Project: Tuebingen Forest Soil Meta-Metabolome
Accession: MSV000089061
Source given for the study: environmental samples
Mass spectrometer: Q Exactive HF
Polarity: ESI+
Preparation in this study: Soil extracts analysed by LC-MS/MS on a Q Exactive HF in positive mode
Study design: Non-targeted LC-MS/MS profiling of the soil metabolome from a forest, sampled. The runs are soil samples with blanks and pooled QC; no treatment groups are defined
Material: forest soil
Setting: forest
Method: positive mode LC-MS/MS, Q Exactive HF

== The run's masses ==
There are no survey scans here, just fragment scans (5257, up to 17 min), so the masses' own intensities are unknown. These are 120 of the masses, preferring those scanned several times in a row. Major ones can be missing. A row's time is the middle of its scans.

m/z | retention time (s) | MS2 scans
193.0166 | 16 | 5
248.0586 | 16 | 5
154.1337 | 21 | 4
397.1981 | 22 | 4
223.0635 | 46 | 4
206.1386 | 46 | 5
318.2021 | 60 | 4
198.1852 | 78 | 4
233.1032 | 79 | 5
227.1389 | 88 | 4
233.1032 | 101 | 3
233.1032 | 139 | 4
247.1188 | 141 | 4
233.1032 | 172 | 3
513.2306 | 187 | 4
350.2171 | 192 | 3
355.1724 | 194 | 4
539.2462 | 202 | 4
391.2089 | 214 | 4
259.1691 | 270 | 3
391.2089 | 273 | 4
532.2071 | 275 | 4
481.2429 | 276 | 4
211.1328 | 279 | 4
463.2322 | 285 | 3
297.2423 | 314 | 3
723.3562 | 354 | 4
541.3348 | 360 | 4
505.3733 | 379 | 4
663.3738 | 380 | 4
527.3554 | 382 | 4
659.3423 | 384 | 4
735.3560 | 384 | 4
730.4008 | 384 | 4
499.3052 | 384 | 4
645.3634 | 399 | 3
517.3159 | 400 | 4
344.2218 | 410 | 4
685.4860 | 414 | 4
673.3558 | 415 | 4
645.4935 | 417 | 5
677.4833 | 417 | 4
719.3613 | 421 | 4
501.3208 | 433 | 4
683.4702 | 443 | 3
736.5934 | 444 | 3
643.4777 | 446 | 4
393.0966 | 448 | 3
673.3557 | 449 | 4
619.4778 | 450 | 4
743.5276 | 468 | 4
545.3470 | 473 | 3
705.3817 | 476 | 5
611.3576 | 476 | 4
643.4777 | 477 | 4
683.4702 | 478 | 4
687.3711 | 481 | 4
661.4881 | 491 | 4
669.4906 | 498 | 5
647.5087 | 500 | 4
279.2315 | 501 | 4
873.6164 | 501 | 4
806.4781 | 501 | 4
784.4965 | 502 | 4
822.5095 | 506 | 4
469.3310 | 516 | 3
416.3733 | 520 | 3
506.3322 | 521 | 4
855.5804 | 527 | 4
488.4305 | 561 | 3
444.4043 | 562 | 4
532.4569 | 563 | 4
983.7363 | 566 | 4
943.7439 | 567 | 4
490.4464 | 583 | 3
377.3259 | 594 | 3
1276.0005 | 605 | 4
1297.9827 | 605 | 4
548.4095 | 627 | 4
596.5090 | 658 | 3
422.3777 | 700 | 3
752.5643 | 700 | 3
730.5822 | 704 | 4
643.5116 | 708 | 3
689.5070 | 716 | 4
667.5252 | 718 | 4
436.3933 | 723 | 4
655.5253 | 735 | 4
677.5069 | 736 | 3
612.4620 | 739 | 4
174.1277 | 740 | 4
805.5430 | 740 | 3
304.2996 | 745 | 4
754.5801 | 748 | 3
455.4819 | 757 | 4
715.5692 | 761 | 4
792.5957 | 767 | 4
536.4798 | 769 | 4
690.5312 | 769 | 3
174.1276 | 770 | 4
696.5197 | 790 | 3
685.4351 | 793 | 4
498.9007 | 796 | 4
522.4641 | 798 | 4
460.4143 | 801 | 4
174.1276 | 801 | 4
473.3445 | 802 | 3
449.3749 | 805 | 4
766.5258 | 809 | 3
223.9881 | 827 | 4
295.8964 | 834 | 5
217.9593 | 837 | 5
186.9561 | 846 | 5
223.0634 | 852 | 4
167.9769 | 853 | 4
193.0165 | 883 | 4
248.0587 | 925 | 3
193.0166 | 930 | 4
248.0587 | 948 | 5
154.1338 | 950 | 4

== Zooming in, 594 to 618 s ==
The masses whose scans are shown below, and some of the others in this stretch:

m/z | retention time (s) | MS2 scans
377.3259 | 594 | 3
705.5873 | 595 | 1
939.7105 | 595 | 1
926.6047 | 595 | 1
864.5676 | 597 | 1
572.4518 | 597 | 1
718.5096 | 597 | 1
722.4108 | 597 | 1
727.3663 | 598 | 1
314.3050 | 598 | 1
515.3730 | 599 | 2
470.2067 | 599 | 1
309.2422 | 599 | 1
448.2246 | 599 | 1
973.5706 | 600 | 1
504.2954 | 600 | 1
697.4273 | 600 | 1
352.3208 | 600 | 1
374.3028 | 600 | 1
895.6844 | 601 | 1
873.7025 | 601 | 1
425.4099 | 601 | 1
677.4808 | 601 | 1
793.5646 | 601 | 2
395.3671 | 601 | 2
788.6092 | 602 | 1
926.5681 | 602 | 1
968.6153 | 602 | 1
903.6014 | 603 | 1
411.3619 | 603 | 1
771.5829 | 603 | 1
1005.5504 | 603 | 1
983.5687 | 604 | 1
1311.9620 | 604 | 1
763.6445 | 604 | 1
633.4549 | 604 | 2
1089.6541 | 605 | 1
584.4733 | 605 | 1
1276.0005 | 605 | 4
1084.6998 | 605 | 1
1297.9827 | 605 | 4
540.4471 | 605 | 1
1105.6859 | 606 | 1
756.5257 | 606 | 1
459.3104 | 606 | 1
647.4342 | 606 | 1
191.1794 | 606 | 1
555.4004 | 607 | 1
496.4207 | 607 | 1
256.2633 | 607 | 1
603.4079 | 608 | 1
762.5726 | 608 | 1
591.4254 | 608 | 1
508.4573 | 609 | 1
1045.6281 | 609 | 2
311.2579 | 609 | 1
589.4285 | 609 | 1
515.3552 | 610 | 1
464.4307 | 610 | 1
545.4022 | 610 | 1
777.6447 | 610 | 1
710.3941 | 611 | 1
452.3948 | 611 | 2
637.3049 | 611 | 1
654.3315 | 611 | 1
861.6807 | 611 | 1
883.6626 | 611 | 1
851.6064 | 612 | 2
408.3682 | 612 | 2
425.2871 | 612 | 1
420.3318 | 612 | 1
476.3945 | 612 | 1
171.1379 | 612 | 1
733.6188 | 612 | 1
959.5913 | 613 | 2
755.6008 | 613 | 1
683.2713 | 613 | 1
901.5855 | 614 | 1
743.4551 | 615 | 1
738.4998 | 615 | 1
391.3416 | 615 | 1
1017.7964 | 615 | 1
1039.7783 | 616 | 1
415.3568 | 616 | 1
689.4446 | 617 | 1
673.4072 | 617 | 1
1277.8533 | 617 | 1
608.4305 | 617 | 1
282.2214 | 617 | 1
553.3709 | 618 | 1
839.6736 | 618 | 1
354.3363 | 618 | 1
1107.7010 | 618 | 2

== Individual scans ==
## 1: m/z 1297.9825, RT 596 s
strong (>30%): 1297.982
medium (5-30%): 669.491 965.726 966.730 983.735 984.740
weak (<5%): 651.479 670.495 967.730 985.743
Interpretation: No annotation.

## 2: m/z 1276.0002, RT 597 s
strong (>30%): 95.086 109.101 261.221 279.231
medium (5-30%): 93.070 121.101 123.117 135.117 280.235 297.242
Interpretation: Fragments with one fitting formula: 109.101 C8H13+, 95.086 C7H11+, 93.070 C7H9+.

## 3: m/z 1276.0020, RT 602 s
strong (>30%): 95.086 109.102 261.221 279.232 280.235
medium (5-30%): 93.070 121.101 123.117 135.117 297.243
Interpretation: Fragments with one fitting formula: 109.102 C8H13+, 95.086 C7H11+, 93.070 C7H9+.

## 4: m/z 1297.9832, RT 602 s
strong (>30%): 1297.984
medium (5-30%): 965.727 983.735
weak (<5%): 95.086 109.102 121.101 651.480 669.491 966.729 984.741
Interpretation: Fragments with one fitting formula: 109.102 C8H13+, 95.086 C7H11+.

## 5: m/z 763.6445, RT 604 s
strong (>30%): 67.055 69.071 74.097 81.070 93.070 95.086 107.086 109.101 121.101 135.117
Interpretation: Fragments with one fitting formula: 109.101 C8H13+, 107.086 C8H11+, 95.086 C7H11+, 93.070 C7H9+, 81.070 C6H9+.

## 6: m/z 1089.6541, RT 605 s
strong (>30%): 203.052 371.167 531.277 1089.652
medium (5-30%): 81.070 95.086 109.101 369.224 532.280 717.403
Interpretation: Fragments with one fitting formula: 109.101 C8H13+, 95.086 C7H11+, 81.070 C6H9+.

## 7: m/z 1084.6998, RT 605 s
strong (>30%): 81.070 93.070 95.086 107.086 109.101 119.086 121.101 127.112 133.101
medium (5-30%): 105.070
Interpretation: Fragments with one fitting formula: 127.112 C8H15O+, 119.086 C9H11+, 109.101 C8H13+, 107.086 C8H11+, 105.070 C8H9+, 95.086 C7H11+, 93.070 C7H9+, 81.070 C6H9+.

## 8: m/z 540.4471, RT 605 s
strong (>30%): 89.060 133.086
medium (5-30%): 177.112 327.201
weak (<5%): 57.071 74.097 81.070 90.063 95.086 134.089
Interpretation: Ion C28H62NO8+, likely [M+NH4]+ of C28H58O8; structure open. Estimated probability 0.91. Class: Organooxygen compounds.
Fragment ions:
327.201 C14H31O8+
95.086 C7H11+
Chance of each structure for C28H58O8 [M+NH4]+:
CCCCCCCCCCCCCCOCCOCCOCCOCCOCCOCCOCCO 38%
CCCCCCCCCCCCC(C)OCCOCCOCCOCCOCCOCCOCCO (in silico) 8%
not listed 54%

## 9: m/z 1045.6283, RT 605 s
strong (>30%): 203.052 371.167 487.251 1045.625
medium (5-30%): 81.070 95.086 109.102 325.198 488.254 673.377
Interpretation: Fragments with one fitting formula: 109.102 C8H13+, 95.086 C7H11+.

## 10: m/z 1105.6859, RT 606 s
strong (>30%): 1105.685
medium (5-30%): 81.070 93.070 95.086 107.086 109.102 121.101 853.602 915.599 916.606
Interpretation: Fragments with one fitting formula: 109.102 C8H13+, 107.086 C8H11+, 95.086 C7H11+, 93.070 C7H9+, 81.070 C6H9+.

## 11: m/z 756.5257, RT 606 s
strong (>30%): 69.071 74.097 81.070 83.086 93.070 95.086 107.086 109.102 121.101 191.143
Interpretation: Fragments with one fitting formula: 109.102 C8H13+, 107.086 C8H11+, 95.086 C7H11+, 93.070 C7H9+, 83.086 C6H11+, 81.070 C6H9+.

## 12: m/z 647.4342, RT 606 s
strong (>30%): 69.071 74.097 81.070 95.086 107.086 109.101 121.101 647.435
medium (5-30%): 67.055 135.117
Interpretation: Fragments with one fitting formula: 109.101 C8H13+, 107.086 C8H11+, 95.086 C7H11+, 81.070 C6H9+.

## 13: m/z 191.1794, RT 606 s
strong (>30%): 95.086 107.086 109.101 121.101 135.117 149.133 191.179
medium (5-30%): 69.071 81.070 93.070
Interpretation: Ion formula C14H23+; adduct and structure open. Estimated probability 1.00.
Fragment ions:
191.179 precursor
149.133 C11H17+ loss of C3H6
109.101 C8H13+ loss of C6H10
107.086 C8H11+ loss of C6H12
95.086 C7H11+ loss of C7H12
93.070 C7H9+ loss of C7H14
81.070 C6H9+ loss of C8H14
69.071 C5H9+ loss of C9H14

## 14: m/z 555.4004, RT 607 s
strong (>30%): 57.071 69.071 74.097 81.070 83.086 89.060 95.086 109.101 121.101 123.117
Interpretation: Fragments with one fitting formula: 109.101 C8H13+, 95.086 C7H11+, 89.060 C4H9O2+, 83.086 C6H11+. Possible markers: 89.060 (polyethylene glycol unit).

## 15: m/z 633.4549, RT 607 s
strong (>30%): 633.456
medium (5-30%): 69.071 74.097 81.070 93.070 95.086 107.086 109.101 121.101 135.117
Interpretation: Tentative composition C32H66NaO10+. Another ion of the same compound would help confirm this. Estimated probability 0.70.
Fragment ions:
633.456 precursor
109.101 C8H13+
107.086 C8H11+
95.086 C7H11+
93.070 C7H9+
81.070 C6H9+
69.071 C5H9+

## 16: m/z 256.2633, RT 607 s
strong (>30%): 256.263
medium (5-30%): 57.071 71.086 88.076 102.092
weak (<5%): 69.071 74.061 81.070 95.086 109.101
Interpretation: Ion formula C16H34NO+; adduct and structure open. Estimated probability 1.00. Class: Fatty Acyls. Possibly formed in the source.
Fragment ions:
256.263 precursor
109.101 C8H13+
102.092 C5H12NO+ loss of C11H22
95.086 C7H11+
88.076 C4H10NO+ loss of C12H24
81.070 C6H9+
74.061 C3H8NO+ loss of C13H26
71.086 C5H11+ loss of C11H23NO
69.071 C5H9+ loss of C11H25NO
57.071 C4H9+ loss of C12H25NO

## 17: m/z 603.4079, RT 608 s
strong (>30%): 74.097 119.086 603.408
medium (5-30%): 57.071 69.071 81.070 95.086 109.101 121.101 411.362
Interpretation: Fragments with one fitting formula: 119.086 C9H11+, 109.101 C8H13+, 95.086 C7H11+, 81.070 C6H9+.

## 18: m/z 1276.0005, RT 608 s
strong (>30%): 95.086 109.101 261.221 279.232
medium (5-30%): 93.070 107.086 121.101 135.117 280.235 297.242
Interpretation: Fragments with one fitting formula: 109.101 C8H13+, 107.086 C8H11+, 95.086 C7H11+, 93.070 C7H9+.

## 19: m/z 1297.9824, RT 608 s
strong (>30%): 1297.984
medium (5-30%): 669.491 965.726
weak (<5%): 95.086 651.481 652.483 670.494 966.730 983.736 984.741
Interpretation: Fragments with one fitting formula: 95.086 C7H11+.

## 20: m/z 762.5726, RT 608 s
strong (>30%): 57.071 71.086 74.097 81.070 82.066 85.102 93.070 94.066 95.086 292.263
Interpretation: Fragments with one fitting formula: 95.086 C7H11+, 94.066 C6H8N+, 93.070 C7H9+, 85.102 C6H13+, 82.066 C5H8N+, 81.070 C6H9+.

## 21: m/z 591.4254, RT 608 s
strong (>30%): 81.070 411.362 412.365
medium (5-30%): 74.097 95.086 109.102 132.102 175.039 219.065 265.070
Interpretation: Ion C35H59O7+, likely [M+H]+ of C35H58O7; structure open. Estimated probability 0.72.
Fragment ions:
411.362 C29H47O+ loss of C6H12O6
265.070 C13H13O6+
219.065 C12H11O4+
175.039 C10H7O3+
109.102 C8H13+
95.086 C7H11+
81.070 C6H9+
Chance of each structure for C35H58O7 [M+H]+:
CCC(CCC(C)C1CCC2C3C(=O)C=C4CC(OC5OC(CO)C(O)C(O)C5O)CCC4(C)C3CCC12C)C(C)C 25%
not listed 75%

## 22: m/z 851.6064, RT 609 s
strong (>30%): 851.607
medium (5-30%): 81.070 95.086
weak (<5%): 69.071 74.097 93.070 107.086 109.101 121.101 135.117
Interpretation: Fragments with one fitting formula: 109.101 C8H13+, 107.086 C8H11+, 95.086 C7H11+, 93.070 C7H9+.

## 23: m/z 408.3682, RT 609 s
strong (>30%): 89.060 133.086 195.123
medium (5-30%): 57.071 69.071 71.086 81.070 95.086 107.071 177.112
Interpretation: Tentatively 2-[2-[2-(2-tetradecoxyethoxy)ethoxy]ethoxy]ethanol, CCCCCCCCCCCCCCOCCOCCOCCOCCO or a related isomer (C22H46O5, [M+NH4]+). Estimated probability 0.61. Class: Organooxygen compounds.
Fragment ions:
195.123 C8H19O5+
107.071 C4H11O3+
95.086 C7H11+
81.070 C6H9+
71.086 C5H11+
69.071 C5H9+
57.071 C4H9+

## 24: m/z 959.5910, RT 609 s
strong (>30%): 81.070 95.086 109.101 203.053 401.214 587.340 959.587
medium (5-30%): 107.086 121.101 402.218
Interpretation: Fragments with one fitting formula: 109.101 C8H13+, 107.086 C8H11+, 95.086 C7H11+, 81.070 C6H9+.

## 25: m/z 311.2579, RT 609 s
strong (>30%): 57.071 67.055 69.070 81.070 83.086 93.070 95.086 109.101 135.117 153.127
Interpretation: Probably FA 18:2;O methyl ester, C19H34O3, as [M+H]+. Estimated probability 0.78.
Fragment ions:
153.127 C10H17O+ loss of C9H18O2
109.101 C8H13+
95.086 C7H11+
93.070 C7H9+
83.086 C6H11+
81.070 C6H9+
69.070 C5H9+
67.055 C5H7+
57.071 C4H9+

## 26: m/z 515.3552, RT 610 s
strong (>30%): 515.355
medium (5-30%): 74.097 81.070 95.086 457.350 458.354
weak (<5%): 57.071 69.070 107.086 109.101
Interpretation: Fragments with one fitting formula: 109.101 C8H13+, 107.086 C8H11+, 95.086 C7H11+.

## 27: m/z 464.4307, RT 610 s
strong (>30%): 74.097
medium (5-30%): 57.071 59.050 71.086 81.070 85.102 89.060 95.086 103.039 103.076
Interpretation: Fragments with one fitting formula: 103.076 C5H11O2+, 103.039 C4H7O3+, 95.086 C7H11+, 89.060 C4H9O2+, 85.102 C6H13+, 81.070 C6H9+.

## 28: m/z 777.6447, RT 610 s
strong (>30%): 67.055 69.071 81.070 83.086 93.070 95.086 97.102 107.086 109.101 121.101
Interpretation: Fragments with one fitting formula: 109.101 C8H13+, 107.086 C8H11+, 97.102 C7H13+, 95.086 C7H11+, 93.070 C7H9+, 83.086 C6H11+, 81.070 C6H9+.

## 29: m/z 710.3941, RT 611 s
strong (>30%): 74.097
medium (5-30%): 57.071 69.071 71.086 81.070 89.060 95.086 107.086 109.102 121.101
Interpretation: Fragments with one fitting formula: 109.102 C8H13+, 107.086 C8H11+, 95.086 C7H11+, 89.060 C4H9O2+, 81.070 C6H9+. Possible markers: 89.060 (polyethylene glycol unit).

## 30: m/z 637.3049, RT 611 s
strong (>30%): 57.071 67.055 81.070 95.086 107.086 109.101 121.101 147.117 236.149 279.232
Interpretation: [M+H]+ of C33H50O8P2; best candidate, uncertain: CC(C)(C)c1ccc(OP2(=O)OCC3(CO2)COP(=O)(Oc2ccc(C(C)(C)C)cc2C(C)(C)C)OC3)c(C(C)(C)C)c1. A better scan would help confirm this. Estimated probability 0.60.
Fragment ions:
279.232 C18H31O2+
109.101 C8H13+
107.086 C8H11+
95.086 C7H11+
81.070 C6H9+
67.055 C5H7+
57.071 C4H9+
Chance of each structure for C33H50O8P2 [M+H]+:
CC(C)(C)c1ccc(OP2(=O)OCC3(CO2)COP(=O)(Oc2ccc(C(C)(C)C)cc2C(C)(C)C)OC3)c(C(C)(C)C)c1 60%
not listed 40%

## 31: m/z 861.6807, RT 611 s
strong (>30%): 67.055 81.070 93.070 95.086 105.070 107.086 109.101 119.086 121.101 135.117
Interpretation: Fragments with one fitting formula: 119.086 C9H11+, 109.101 C8H13+, 107.086 C8H11+, 105.070 C8H9+, 95.086 C7H11+, 93.070 C7H9+, 81.070 C6H9+.

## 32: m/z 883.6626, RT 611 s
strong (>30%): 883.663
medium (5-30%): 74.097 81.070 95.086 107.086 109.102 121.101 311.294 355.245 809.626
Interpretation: Fragments with one fitting formula: 109.102 C8H13+, 107.086 C8H11+, 95.086 C7H11+, 81.070 C6H9+, 74.097 C4H12N+.

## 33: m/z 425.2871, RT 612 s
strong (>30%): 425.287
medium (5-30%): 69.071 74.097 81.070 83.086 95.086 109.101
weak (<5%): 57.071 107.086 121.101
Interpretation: Likely Triethylene glycol bis(2-ethylhexanoate), CCCCC(CC)C(=O)OCCOCCOCCOC(=O)C(CC)CCCC (C22H42O6, [M+Na]+). Another ion of the same compound would help confirm this. Estimated probability 0.80.
Fragment ions:
425.287 precursor
109.101 C8H13+
107.086 C8H11+
95.086 C7H11+
83.086 C6H11+
81.070 C6H9+
69.071 C5H9+
57.071 C4H9+ (*CCCC)

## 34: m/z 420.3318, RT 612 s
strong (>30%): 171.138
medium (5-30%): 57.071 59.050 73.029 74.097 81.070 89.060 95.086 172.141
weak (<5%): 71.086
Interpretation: Elutes with scan 33, and the two masses fit one molecule, C22H42O6, as [M+Na]+ there and [M+NH4]+ here. So this ion is probably C22H46NO6+.
Fragment ions:
171.138 C10H19O2+
95.086 C7H11+
81.070 C6H9+
73.029 C3H5O2+
71.086 C5H11+
59.050 C3H7O+
57.071 C4H9+

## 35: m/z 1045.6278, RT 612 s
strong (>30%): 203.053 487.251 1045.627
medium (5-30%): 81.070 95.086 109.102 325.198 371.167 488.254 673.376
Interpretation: Fragments with one fitting formula: 109.102 C8H13+, 95.086 C7H11+.

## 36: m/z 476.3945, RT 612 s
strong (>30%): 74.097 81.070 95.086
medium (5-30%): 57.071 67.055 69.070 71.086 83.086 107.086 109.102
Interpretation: Tentative composition C26H54NO6+. Another ion of the same compound would help confirm this. Estimated probability 0.76.
Fragment ions:
109.102 C8H13+
107.086 C8H11+
95.086 C7H11+
83.086 C6H11+
81.070 C6H9+
74.097 C4H12N+
71.086 C5H11+
69.070 C5H9+
67.055 C5H7+
57.071 C4H9+

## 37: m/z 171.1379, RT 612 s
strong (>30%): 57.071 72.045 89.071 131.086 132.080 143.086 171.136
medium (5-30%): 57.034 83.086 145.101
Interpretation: Tentative composition C10H19O2+. Some main peaks are unassigned, so the spectrum may be mixed.

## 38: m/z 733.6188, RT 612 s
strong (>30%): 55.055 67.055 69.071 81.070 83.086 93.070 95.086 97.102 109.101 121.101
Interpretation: Fragments with one fitting formula: 109.101 C8H13+, 97.102 C7H13+, 95.086 C7H11+, 93.070 C7H9+, 83.086 C6H11+.

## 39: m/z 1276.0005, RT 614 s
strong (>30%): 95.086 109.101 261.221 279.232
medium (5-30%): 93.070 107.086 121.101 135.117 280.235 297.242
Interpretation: Fragments with one fitting formula: 109.101 C8H13+, 107.086 C8H11+, 95.086 C7H11+, 93.070 C7H9+.

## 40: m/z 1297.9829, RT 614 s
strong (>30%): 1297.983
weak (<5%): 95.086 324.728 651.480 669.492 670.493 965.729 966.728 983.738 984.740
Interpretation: Fragments with one fitting formula: 95.086 C7H11+.

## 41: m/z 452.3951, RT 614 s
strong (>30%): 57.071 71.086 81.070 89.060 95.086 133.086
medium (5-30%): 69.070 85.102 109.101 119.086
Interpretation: Tentative composition C24H54NO6+. Estimated probability 0.71.
Fragment ions:
119.086 C9H11+
109.101 C8H13+
95.086 C7H11+
85.102 C6H13+
81.070 C6H9+
71.086 C5H11+
69.070 C5H9+
57.071 C4H9+
Chance of each structure for C24H50O6 [M+NH4]+:
CCCCCCCCCCCCCCOCCOCCOCCOCCOCCO 43%
not listed 57%

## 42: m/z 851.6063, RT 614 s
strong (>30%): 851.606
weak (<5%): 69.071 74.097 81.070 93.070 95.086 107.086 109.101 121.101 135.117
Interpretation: Fragments with one fitting formula: 109.101 C8H13+, 107.086 C8H11+, 95.086 C7H11+, 93.070 C7H9+, 81.070 C6H9+.

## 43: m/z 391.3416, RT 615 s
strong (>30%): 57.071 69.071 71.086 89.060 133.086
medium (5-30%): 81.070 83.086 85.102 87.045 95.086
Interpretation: Appears at about the same time as scan 23, and together they fit one molecule, C22H46O5, as [M+NH4]+ there and [M+H]+ here. Tentatively 2-[2-[2-(2-tetradecoxyethoxy)ethoxy]ethoxy]ethanol, CCCCCCCCCCCCCCOCCOCCOCCOCCO or a related isomer (C22H46O5, [M+H]+). Estimated probability 0.67. Class: Organooxygen compounds. A better scan would help confirm this.
Fragment ions:
95.086 C7H11+
87.045 C4H7O2+
85.102 C6H13+
83.086 C6H11+
81.070 C6H9+
71.086 C5H11+
69.071 C5H9+
57.071 C4H9+

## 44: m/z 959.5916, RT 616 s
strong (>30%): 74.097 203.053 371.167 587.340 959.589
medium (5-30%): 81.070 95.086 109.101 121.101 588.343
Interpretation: Fragments with one fitting formula: 109.101 C8H13+, 95.086 C7H11+.

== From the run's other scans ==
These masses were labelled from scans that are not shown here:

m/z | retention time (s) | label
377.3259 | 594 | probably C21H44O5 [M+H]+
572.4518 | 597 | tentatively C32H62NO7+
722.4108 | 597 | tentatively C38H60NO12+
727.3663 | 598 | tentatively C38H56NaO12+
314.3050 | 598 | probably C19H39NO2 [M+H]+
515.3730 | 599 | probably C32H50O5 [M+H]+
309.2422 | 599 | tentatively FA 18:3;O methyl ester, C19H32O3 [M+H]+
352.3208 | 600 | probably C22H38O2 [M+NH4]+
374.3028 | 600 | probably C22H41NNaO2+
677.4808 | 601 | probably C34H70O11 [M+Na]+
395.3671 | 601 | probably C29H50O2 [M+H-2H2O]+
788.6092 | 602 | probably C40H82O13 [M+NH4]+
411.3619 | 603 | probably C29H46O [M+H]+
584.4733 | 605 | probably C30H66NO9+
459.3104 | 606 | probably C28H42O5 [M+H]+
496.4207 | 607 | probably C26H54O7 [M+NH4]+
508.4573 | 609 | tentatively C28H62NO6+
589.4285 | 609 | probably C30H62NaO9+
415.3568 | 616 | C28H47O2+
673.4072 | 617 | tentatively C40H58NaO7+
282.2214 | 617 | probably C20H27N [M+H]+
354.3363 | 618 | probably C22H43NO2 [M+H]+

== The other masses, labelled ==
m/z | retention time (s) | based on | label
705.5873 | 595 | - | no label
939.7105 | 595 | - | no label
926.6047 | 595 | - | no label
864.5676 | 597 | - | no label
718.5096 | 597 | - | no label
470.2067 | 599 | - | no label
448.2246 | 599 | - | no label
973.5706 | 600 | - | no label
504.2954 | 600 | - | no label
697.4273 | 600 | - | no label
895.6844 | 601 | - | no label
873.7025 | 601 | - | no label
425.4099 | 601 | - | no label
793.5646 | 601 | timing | probably [M+Na]+ of the molecule that gives 788.6092 (C40H82O13)
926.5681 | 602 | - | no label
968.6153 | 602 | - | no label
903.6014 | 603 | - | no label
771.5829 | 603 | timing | probably [M+H]+ of the molecule that gives 788.6092 (C40H82O13)
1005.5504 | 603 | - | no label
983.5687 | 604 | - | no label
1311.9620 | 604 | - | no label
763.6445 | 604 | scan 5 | no label
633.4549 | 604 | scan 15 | tentatively C32H66NaO10+
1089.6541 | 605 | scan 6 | no label
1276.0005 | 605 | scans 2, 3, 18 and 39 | no label
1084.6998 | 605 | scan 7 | no label
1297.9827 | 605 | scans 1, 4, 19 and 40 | no label
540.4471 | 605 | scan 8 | probably C28H58O8 [M+NH4]+
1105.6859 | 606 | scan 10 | no label
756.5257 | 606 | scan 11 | no label
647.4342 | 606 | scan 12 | no label
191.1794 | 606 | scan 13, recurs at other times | C14H23+ (perhaps background, or a peak's tail)
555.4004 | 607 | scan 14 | no label
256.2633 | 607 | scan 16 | C16H34NO+
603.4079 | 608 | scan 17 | no label
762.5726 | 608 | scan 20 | no label
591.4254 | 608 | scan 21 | probably C35H58O7 [M+H]+
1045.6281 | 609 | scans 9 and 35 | no label
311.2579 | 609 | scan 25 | likely FA 18:2;O methyl ester, C19H34O3 [M+H]+
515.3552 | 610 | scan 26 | no label
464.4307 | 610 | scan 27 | no label
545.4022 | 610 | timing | probably [M+Na]+ of the molecule that gives 540.4471 (C28H58O8)
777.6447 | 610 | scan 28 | no label
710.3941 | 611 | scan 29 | no label
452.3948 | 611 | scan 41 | tentatively C24H54NO6+
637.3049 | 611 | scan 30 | tentatively CC(C)(C)c1ccc(OP2(=O)OCC3(CO2)COP(=O)(Oc2ccc(C(C)(C)C)cc2C(C)(C)C)OC3)c(C(C)(C)C)c1, C33H50O8P2 [M+H]+, usually a lab contaminant
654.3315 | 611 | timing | probably [M+NH4]+ of the molecule that gives 637.3049 (C33H50O8P2), usually a lab contaminant
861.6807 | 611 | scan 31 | no label
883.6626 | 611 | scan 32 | no label
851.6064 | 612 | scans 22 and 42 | no label
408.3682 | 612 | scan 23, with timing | probably [M+NH4]+ of the molecule that gives 391.3416 (C22H46O5), usually a lab contaminant
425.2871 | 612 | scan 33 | likely Triethylene glycol bis(2-ethylhexanoate), C22H42O6 [M+Na]+, usually a lab contaminant
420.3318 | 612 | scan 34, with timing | probably [M+NH4]+ of the molecule that gives 425.2871 (likely Triethylene glycol bis(2-ethylhexanoate)), usually a lab contaminant
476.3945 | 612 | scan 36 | tentatively C26H54NO6+
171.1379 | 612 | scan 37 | tentatively C10H19O2+ (the spectrum may be mixed)
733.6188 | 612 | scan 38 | no label
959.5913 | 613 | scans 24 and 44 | no label
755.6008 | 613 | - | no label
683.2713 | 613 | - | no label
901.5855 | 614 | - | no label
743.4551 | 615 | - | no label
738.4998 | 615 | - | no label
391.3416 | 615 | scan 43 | tentatively 2-[2-[2-(2-tetradecoxyethoxy)ethoxy]ethoxy]ethanol or an isomer, C22H46O5 [M+H]+, usually a lab contaminant
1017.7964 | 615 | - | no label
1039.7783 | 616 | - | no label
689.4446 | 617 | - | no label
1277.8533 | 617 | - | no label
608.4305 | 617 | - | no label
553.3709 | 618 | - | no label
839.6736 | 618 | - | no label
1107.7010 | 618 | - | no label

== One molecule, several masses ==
- At 602 s, 3 masses probably come from one molecule, C40H82O13: 788.6092 [M+NH4]+, 771.5829 [M+H]+ and 793.5646 [M+Na]+.
- At 605 s, 2 masses probably come from one molecule, C28H58O8: 540.4471 [M+NH4]+ and 545.4022 [M+Na]+.
- At 611 s, 2 masses probably come from one molecule, tentatively CC(C)(C)c1ccc(OP2(=O)OCC3(CO2)COP(=O)(Oc2ccc(C(C)(C)C)cc2C(C)(C)C)OC3)c(C(C)(C)C)c1 (C33H50O8P2), usually a lab contaminant: 637.3049 [M+H]+ and 654.3315 [M+NH4]+.
- At 612 s, 2 masses probably come from one molecule, likely Triethylene glycol bis(2-ethylhexanoate) (C22H42O6), usually a lab contaminant: 425.2871 [M+Na]+ and 420.3318 [M+NH4]+.
- At 615 s, 2 masses probably come from one molecule, tentatively 2-[2-[2-(2-tetradecoxyethoxy)ethoxy]ethoxy]ethanol or an isomer (C22H46O5), usually a lab contaminant: 391.3416 [M+H]+ and 408.3682 [M+NH4]+.